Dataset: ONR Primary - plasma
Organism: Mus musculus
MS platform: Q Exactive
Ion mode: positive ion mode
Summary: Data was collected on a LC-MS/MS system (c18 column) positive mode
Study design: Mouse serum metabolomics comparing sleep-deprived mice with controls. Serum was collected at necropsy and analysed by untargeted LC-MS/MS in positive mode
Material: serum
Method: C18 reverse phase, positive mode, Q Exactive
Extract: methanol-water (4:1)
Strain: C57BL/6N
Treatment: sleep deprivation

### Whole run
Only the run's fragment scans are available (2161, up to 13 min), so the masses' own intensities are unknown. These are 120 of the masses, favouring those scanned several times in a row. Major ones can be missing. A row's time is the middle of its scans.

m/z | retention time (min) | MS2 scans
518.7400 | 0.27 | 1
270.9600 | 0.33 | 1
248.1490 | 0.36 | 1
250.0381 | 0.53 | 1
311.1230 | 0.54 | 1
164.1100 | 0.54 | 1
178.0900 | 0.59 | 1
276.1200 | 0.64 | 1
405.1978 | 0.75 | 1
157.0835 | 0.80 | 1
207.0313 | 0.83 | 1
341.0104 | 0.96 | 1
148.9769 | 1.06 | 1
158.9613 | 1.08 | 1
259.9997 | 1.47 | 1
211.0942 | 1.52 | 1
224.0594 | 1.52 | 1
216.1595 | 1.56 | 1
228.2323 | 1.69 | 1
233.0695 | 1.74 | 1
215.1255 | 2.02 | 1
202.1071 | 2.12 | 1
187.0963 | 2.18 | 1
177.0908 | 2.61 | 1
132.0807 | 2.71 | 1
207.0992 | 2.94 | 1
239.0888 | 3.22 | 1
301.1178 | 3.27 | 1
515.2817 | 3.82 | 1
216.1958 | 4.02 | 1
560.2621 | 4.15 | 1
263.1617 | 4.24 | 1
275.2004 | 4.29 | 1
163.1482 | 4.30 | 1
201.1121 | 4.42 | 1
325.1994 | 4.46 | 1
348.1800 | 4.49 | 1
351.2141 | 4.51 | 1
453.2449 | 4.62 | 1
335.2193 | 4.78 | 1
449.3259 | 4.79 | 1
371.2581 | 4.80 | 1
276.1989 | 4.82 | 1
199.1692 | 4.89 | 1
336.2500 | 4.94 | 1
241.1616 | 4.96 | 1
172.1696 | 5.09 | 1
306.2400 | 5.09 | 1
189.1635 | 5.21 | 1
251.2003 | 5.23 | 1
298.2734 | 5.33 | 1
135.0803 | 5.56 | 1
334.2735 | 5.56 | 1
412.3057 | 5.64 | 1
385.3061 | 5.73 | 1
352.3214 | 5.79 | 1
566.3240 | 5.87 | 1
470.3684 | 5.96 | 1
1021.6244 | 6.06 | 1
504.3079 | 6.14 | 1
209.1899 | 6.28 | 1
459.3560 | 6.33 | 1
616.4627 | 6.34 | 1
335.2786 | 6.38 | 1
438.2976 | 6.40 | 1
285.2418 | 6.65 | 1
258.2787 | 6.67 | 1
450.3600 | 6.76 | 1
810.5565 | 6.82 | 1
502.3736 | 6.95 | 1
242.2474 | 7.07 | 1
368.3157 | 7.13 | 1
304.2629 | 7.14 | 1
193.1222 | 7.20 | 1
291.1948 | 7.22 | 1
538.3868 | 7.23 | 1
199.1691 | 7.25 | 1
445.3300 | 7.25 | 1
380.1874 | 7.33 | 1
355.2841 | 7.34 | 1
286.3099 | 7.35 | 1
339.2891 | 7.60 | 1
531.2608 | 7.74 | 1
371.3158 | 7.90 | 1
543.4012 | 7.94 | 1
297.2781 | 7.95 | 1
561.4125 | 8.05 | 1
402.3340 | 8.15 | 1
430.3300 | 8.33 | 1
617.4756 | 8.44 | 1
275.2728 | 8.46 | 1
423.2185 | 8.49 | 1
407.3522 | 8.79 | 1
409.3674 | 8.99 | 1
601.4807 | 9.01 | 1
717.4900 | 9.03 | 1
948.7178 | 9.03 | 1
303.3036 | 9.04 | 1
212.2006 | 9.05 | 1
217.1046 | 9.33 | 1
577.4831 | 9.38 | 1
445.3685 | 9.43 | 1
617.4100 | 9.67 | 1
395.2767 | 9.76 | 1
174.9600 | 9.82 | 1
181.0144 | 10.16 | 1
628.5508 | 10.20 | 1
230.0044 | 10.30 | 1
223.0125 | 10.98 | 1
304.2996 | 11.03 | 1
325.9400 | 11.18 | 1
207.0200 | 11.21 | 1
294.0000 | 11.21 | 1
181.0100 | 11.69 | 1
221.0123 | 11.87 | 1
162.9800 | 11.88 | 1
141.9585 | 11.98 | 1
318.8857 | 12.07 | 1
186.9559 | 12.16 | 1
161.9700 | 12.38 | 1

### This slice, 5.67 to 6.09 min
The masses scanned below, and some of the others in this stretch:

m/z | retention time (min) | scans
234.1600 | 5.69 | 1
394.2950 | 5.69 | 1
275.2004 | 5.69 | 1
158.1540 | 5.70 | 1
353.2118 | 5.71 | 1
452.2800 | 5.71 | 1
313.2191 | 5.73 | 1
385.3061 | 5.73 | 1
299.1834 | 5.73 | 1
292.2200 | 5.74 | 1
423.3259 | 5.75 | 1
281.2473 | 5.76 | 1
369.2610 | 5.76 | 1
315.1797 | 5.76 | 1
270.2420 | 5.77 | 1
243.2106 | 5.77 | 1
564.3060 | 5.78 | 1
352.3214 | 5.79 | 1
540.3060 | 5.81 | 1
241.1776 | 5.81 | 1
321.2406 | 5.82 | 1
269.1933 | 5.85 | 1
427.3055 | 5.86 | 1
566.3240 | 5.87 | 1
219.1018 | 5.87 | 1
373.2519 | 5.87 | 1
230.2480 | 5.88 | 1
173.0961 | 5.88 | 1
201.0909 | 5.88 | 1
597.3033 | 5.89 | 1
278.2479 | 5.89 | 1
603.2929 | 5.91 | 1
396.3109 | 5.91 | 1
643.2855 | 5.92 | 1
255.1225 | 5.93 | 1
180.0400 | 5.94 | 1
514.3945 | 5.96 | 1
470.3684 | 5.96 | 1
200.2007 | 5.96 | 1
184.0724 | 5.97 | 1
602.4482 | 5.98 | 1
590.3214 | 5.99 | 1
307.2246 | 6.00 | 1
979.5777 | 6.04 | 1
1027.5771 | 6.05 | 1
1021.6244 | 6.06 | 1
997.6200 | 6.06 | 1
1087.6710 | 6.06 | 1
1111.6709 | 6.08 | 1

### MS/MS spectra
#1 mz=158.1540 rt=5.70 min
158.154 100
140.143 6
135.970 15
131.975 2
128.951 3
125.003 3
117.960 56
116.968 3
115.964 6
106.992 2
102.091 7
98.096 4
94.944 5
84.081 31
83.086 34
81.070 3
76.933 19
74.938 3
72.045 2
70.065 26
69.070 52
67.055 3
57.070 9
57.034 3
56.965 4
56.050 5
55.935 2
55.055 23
Ion C9H20NO+, likely [M+H]+ of C9H19NO; structure open. (p = 0.77).
Peaks: 55.055 = C4H7+; 56.050 = C3H6N+; 57.034 = C3H5O+; 57.070 = C4H9+; 67.055 = C5H7+; 69.070 = C5H9+; 70.065 = C4H8N+; 81.070 = C6H9+; 83.086 = C6H11+; 84.081 = C5H10N+; 98.096 = C6H12N+; 102.091 = C5H12NO+; 140.143 = C9H18N+; 158.154 = precursor

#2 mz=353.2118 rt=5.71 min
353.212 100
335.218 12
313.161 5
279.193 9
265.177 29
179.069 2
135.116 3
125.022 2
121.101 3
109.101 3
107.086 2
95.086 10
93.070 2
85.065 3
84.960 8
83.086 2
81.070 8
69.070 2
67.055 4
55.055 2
Ion C18H34NaO3S+, likely [M+Na]+ of C18H34O3S; structure open. Another ion of the same compound would help confirm this. (p = 0.76).
Peaks: 55.055 = C4H7+; 67.055 = C5H7+; 69.070 = C5H9+; 81.070 = C6H9+; 83.086 = C6H11+; 85.065 = C5H9O+; 93.070 = C7H9+; 95.086 = C7H11+; 107.086 = C8H11+; 109.101 = C8H13+; 121.101 = C9H13+; 125.022 = C4H6NaO3+; 135.116 = C10H15+; 179.069 = C8H12NaO3+; 265.177 = C14H26NaO3+; 279.193 = C15H28NaO3+; 353.212 = precursor

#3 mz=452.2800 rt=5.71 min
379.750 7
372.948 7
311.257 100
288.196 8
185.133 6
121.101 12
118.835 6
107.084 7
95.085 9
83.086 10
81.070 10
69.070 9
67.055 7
Small ions: 121.101 C9H13+, 95.085 C7H11+, 83.086 C6H11+, 81.070 C6H9+, 69.070 C5H9+, 67.055 C5H7+. Candidate ion formulas, none certain: C28H38NO4+ 0.48.

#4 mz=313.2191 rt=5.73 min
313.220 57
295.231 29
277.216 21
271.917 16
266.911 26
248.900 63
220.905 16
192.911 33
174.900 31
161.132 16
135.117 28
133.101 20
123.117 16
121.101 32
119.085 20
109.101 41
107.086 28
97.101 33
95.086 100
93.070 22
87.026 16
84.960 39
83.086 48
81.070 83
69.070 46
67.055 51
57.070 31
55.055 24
Small ions: 135.117 C10H15+, 123.117 C9H15+, 121.101 C9H13+, 109.101 C8H13+, 107.086 C8H11+, 97.101 C7H13+, 95.086 C7H11+, 93.070 C7H9+, 83.086 C6H11+, 81.070 C6H9+, 69.070 C5H9+, 67.055 C5H7+, 57.070 C4H9+, 55.055 C4H7+.

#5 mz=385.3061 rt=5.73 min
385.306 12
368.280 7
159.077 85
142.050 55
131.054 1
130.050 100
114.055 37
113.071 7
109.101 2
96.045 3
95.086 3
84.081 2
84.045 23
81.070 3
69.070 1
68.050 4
Ion C21H41N2O4+, likely [M+H]+ of C21H40N2O4; structure open. (p = 0.74). Likely class: Carboxylic acids and derivatives.
Peaks: 68.050 = C4H6N+; 84.045 = C4H6NO+; 113.071 = C5H9N2O+; 114.055 = C5H8NO2+; 130.050 = C5H8NO3+; 142.050 = C6H8NO3+; 159.077 = C6H11N2O3+; 368.280 = C21H38NO4+; 385.306 = precursor
Structure candidates for C21H40N2O4 [M+H]+, most likely first: CCCCCCCCCCCCCC(=O)CCNC(CCC(N)=O)C(=O)O (in silico) (14%); not listed (86%)

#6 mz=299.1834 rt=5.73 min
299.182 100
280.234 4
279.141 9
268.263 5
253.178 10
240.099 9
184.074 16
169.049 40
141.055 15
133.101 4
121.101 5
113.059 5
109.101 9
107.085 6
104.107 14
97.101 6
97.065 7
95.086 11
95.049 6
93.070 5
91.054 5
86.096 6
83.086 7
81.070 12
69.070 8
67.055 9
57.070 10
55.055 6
Losses from the precursor: CH2O2 to 253.178. Small ions: 141.055 C7H9O3+, 133.101 C10H13+, 121.101 C9H13+, 113.059 C6H9O2+, 109.101 C8H13+, 107.085 C8H11+, 104.107 C5H14NO+, 97.101 C7H13+, 97.065 C6H9O+, 95.086 C7H11+, 95.049 C6H7O+, 93.070 C7H9+, 91.054 C7H7+, 86.096 C5H12N+, 83.086 C6H11+, 81.070 C6H9+, 69.070 C5H9+, 67.055 C5H7+, 57.070 C4H9+, 55.055 C4H7+. Commonly read as 104.107 (choline), though other structures fit.

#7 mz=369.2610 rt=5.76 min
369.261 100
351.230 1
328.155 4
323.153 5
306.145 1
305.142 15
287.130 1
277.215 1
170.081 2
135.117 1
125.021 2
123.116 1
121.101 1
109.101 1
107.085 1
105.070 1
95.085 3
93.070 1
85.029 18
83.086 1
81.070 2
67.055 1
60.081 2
Small ions: 121.101 C9H13+, 109.101 C8H13+, 95.085 C7H11+, 85.029 C4H5O2+, 81.070 C6H9+, 60.081 C3H10N+. Commonly read as 85.029 (the acylcarnitine marker), though other structures fit.

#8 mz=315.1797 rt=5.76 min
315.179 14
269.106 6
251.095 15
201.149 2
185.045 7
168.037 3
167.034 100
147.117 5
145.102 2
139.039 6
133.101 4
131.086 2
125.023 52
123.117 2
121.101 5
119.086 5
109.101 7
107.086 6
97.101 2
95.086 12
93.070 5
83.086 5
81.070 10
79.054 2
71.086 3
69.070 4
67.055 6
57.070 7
Ion formula probably C16H27O6+. (p = 0.52).
Peaks: 57.070 = C4H9+; 67.055 = C5H7+; 69.070 = C5H9+; 81.070 = C6H9+; 83.086 = C6H11+; 93.070 = C7H9+; 95.086 = C7H11+; 107.086 = C8H11+; 109.101 = C8H13+; 119.086 = C9H11+; 121.101 = C9H13+; 125.023 = C6H5O3+; 133.101 = C10H13+; 139.039 = C7H7O3+; 147.117 = C11H15+; 167.034 = C8H7O4+; 185.045 = C8H9O5+; 315.179 = precursor

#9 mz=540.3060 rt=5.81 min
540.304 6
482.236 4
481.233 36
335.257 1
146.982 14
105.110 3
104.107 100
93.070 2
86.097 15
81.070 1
Ion C26H48NNaO7P+, likely [M+Na]+ of C26H48NO7P; structure open. (p = 0.99). Likely class: Glycerophospholipids.
Peaks: 86.097 = C5H12N+; 104.107 = C5H14NO+; 146.982 = C2H5NaO4P+; 481.233 = C23H39NaO7P+; 540.304 = precursor

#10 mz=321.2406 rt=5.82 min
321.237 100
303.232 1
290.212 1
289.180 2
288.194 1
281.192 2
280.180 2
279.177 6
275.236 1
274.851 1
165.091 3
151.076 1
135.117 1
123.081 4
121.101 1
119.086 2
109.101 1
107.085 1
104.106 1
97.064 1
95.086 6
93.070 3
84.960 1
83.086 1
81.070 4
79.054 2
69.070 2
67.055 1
Losses from the precursor: CH2O2 to 275.236. Small ions: 135.117 C10H15+, 121.101 C9H13+, 119.086 C9H11+, 109.101 C8H13+, 107.085 C8H11+, 104.106 C5H14NO+, 97.064 C6H9O+, 95.086 C7H11+, 93.070 C7H9+, 83.086 C6H11+, 81.070 C6H9+, 79.054 C6H7+, 69.070 C5H9+, 67.055 C5H7+. Commonly read as 104.106 (choline), though other structures fit.

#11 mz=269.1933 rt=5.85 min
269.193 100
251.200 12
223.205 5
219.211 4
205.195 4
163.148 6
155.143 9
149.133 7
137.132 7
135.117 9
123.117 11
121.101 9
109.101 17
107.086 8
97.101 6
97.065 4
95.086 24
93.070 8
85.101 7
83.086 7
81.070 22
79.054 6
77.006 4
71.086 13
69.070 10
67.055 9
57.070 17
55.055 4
Small ions: 163.148 C12H19+, 155.143 C10H19O+, 149.133 C11H17+, 137.132 C10H17+, 135.117 C10H15+, 123.117 C9H15+, 121.101 C9H13+, 109.101 C8H13+, 107.086 C8H11+, 97.101 C7H13+, 97.065 C6H9O+, 95.086 C7H11+, 93.070 C7H9+, 85.101 C6H13+, 83.086 C6H11+, 81.070 C6H9+, 79.054 C6H7+, 71.086 C5H11+, 69.070 C5H9+, 67.055 C5H7+, 57.070 C4H9+, 55.055 C4H7+. Candidate ion formulas, none certain: C16H29OS+ 0.44.

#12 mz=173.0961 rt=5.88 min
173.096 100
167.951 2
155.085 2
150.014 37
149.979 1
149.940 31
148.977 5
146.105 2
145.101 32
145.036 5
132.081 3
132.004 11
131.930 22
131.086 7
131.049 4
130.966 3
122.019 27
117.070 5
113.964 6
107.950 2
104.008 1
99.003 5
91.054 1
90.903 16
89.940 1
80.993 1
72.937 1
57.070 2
Ion formula C12H13O+; adduct and structure open. Much of the strong signal is not assigned to this ion.

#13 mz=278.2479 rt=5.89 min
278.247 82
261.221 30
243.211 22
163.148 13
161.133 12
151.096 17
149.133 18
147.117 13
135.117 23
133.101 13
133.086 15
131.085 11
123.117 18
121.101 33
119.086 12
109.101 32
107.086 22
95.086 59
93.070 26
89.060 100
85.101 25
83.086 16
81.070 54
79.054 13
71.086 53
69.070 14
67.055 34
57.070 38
Ion formula C18H32NO+; adduct and structure open. (p = 0.90).
Peaks: 57.070 = C4H9+; 67.055 = C5H7+; 69.070 = C5H9+; 71.086 = C5H11+; 79.054 = C6H7+; 81.070 = C6H9+; 83.086 = C6H11+; 85.101 = C6H13+; 93.070 = C7H9+; 95.086 = C7H11+; 107.086 = C8H11+; 109.101 = C8H13+; 119.086 = C9H11+; 121.101 = C9H13+; 123.117 = C9H15+; 131.085 = C10H11+; 133.101 = C10H13+; 135.117 = C10H15+; 147.117 = C11H15+; 149.133 = C11H17+; 161.133 = C12H17+; 163.148 = C12H19+; 243.211 = C18H27+; 261.221 = C18H29O+; 278.247 = precursor

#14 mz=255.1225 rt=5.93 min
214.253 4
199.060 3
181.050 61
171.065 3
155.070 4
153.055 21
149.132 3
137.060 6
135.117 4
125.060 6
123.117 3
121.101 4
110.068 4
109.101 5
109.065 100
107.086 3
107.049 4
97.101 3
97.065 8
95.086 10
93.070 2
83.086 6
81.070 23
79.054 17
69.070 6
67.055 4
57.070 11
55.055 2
Ion C13H19O5+, likely [M+H]+ of C13H18O5; structure open. (p = 0.79).
Peaks: 57.070 = C4H9+; 69.070 = C5H9+; 79.054 = C6H7+; 81.070 = C6H9+; 83.086 = C6H11+; 95.086 = C7H11+; 97.065 = C6H9O+; 107.049 = C7H7O+; 109.065 = C7H9O+; 109.101 = C8H13+; 125.060 = C7H9O2+; 137.060 = C8H9O2+; 153.055 = C8H9O3+; 155.070 = C8H11O3+; 181.050 = C9H9O4+

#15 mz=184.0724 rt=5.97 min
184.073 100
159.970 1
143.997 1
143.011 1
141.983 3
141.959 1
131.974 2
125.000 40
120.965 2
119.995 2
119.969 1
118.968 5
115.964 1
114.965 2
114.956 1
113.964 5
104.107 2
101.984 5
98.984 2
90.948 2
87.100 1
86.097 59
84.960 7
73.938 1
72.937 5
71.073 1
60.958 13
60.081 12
[M]+ of C5H15NO4P, probably Phosphocholine, C[N+](C)(C)CCOP(=O)([O-])O. (p = 0.84).
Peaks: 60.081 = C3H10N+ protonated trimethylamine; 86.097 = C5H12N+; 98.984 = H4O4P+; 125.000 = C2H6O4P+; 184.073 = precursor
Structure candidates for C5H14NO4P [M]+, most likely first: Phosphocholine, C[N+](C)(C)CCOP(=O)([O-])O (84%); not listed (16%)

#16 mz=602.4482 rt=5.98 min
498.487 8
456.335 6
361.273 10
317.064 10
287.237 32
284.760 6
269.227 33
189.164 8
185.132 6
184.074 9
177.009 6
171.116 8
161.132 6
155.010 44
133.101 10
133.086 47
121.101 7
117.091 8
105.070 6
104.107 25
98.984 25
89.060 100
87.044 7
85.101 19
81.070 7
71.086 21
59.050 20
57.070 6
Ion formula probably C29H64NO11+. This scan alone may not settle the call. (p = 0.72).
Peaks: 57.070 = C4H9+; 59.050 = C3H7O+; 71.086 = C5H11+; 81.070 = C6H9+; 85.101 = C6H13+; 87.044 = C4H7O2+; 89.060 = C4H9O2+; 105.070 = C8H9+; 117.091 = C6H13O2+; 121.101 = C9H13+; 133.086 = C6H13O3+; 133.101 = C10H13+; 161.132 = C12H17+; 171.116 = C13H15+; 185.132 = C14H17+; 189.164 = C14H21+; 269.227 = C20H29+; 287.237 = C20H31O+

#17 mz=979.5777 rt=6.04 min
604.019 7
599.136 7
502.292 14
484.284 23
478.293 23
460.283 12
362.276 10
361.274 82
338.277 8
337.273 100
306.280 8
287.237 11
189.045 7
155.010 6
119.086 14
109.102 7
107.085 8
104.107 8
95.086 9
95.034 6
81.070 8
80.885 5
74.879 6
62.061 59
Small ions: 119.086 C9H11+, 107.085 C8H11+, 104.107 C5H14NO+, 95.086 C7H11+, 81.070 C6H9+, 62.061 C2H8NO+.

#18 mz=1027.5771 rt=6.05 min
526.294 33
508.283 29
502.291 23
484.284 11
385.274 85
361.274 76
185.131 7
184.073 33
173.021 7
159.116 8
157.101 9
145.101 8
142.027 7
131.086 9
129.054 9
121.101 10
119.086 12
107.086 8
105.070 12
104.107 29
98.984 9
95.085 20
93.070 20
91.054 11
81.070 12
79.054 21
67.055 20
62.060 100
Small ions: 159.116 C12H15+, 157.101 C12H13+, 145.101 C11H13+, 131.086 C10H11+, 129.054 C6H9O3+, 121.101 C9H13+, 119.086 C9H11+, 107.086 C8H11+, 105.070 C8H9+, 104.107 C5H14NO+, 95.085 C7H11+, 93.070 C7H9+, 91.054 C7H7+, 81.070 C6H9+, 79.054 C6H7+, 67.055 C5H7+, 62.060 C2H8NO+. Commonly read as 104.107 (choline), though other structures fit.

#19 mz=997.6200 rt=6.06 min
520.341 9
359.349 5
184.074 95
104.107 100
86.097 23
Small ions: 104.107 C5H14NO+, 86.097 C5H12N+. Commonly read as 104.107 (choline), though other structures fit.

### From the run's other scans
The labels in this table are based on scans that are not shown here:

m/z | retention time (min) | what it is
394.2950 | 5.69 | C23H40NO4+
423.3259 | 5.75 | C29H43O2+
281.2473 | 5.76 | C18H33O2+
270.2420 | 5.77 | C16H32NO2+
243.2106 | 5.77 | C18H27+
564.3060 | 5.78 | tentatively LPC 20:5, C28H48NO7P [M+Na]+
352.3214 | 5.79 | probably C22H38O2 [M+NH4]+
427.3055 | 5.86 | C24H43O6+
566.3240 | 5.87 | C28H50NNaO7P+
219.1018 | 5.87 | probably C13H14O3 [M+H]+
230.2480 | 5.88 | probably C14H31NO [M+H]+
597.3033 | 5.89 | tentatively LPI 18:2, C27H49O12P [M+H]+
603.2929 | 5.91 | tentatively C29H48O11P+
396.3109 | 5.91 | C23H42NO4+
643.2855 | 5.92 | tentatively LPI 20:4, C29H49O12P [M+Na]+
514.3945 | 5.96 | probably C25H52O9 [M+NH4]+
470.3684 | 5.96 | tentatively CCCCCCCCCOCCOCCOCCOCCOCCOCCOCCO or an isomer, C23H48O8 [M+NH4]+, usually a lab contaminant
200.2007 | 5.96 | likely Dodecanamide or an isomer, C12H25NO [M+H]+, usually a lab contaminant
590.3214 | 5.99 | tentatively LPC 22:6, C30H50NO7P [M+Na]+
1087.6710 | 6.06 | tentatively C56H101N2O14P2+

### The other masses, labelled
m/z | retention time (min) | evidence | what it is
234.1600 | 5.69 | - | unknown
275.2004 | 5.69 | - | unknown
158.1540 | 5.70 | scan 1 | probably C9H19NO [M+H]+
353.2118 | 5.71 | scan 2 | probably C18H34O3S [M+Na]+
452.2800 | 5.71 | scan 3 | unknown
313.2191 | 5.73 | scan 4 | unknown
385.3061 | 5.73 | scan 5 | probably C21H40N2O4 [M+H]+
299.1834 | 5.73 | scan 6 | unknown
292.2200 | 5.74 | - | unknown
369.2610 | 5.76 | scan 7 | unknown
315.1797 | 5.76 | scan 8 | tentatively C16H27O6+
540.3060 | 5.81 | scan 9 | probably C26H48NO7P [M+Na]+
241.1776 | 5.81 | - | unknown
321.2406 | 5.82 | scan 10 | unknown
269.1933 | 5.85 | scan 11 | unknown
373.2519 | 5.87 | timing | probably [M+K]+ of the molecule that gives 352.3214 (C22H38O2)
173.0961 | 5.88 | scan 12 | probably C12H13O+ (the spectrum may be mixed)
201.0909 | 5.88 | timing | probably [M+H-H2O]+ of the molecule that gives 219.1018 (C13H14O3)
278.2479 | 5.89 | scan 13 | C18H32NO+
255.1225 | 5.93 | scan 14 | probably C13H18O5 [M+H]+
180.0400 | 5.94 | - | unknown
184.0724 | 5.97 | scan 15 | likely Phosphocholine, C5H15NO4P [M]+
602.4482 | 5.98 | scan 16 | tentatively C29H64NO11+
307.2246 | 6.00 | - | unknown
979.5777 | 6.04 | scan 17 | unknown
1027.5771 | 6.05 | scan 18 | unknown
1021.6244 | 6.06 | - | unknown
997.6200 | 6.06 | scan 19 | unknown
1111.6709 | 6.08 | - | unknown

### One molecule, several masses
- At 5.79 min, 2 masses probably come from one molecule, C22H38O2: 352.3214 [M+NH4]+ and 373.2519 [M+K]+.
- At 5.87 min, 2 masses probably come from one molecule, C13H14O3: 219.1018 [M+H]+ and 201.0909 [M+H-H2O]+.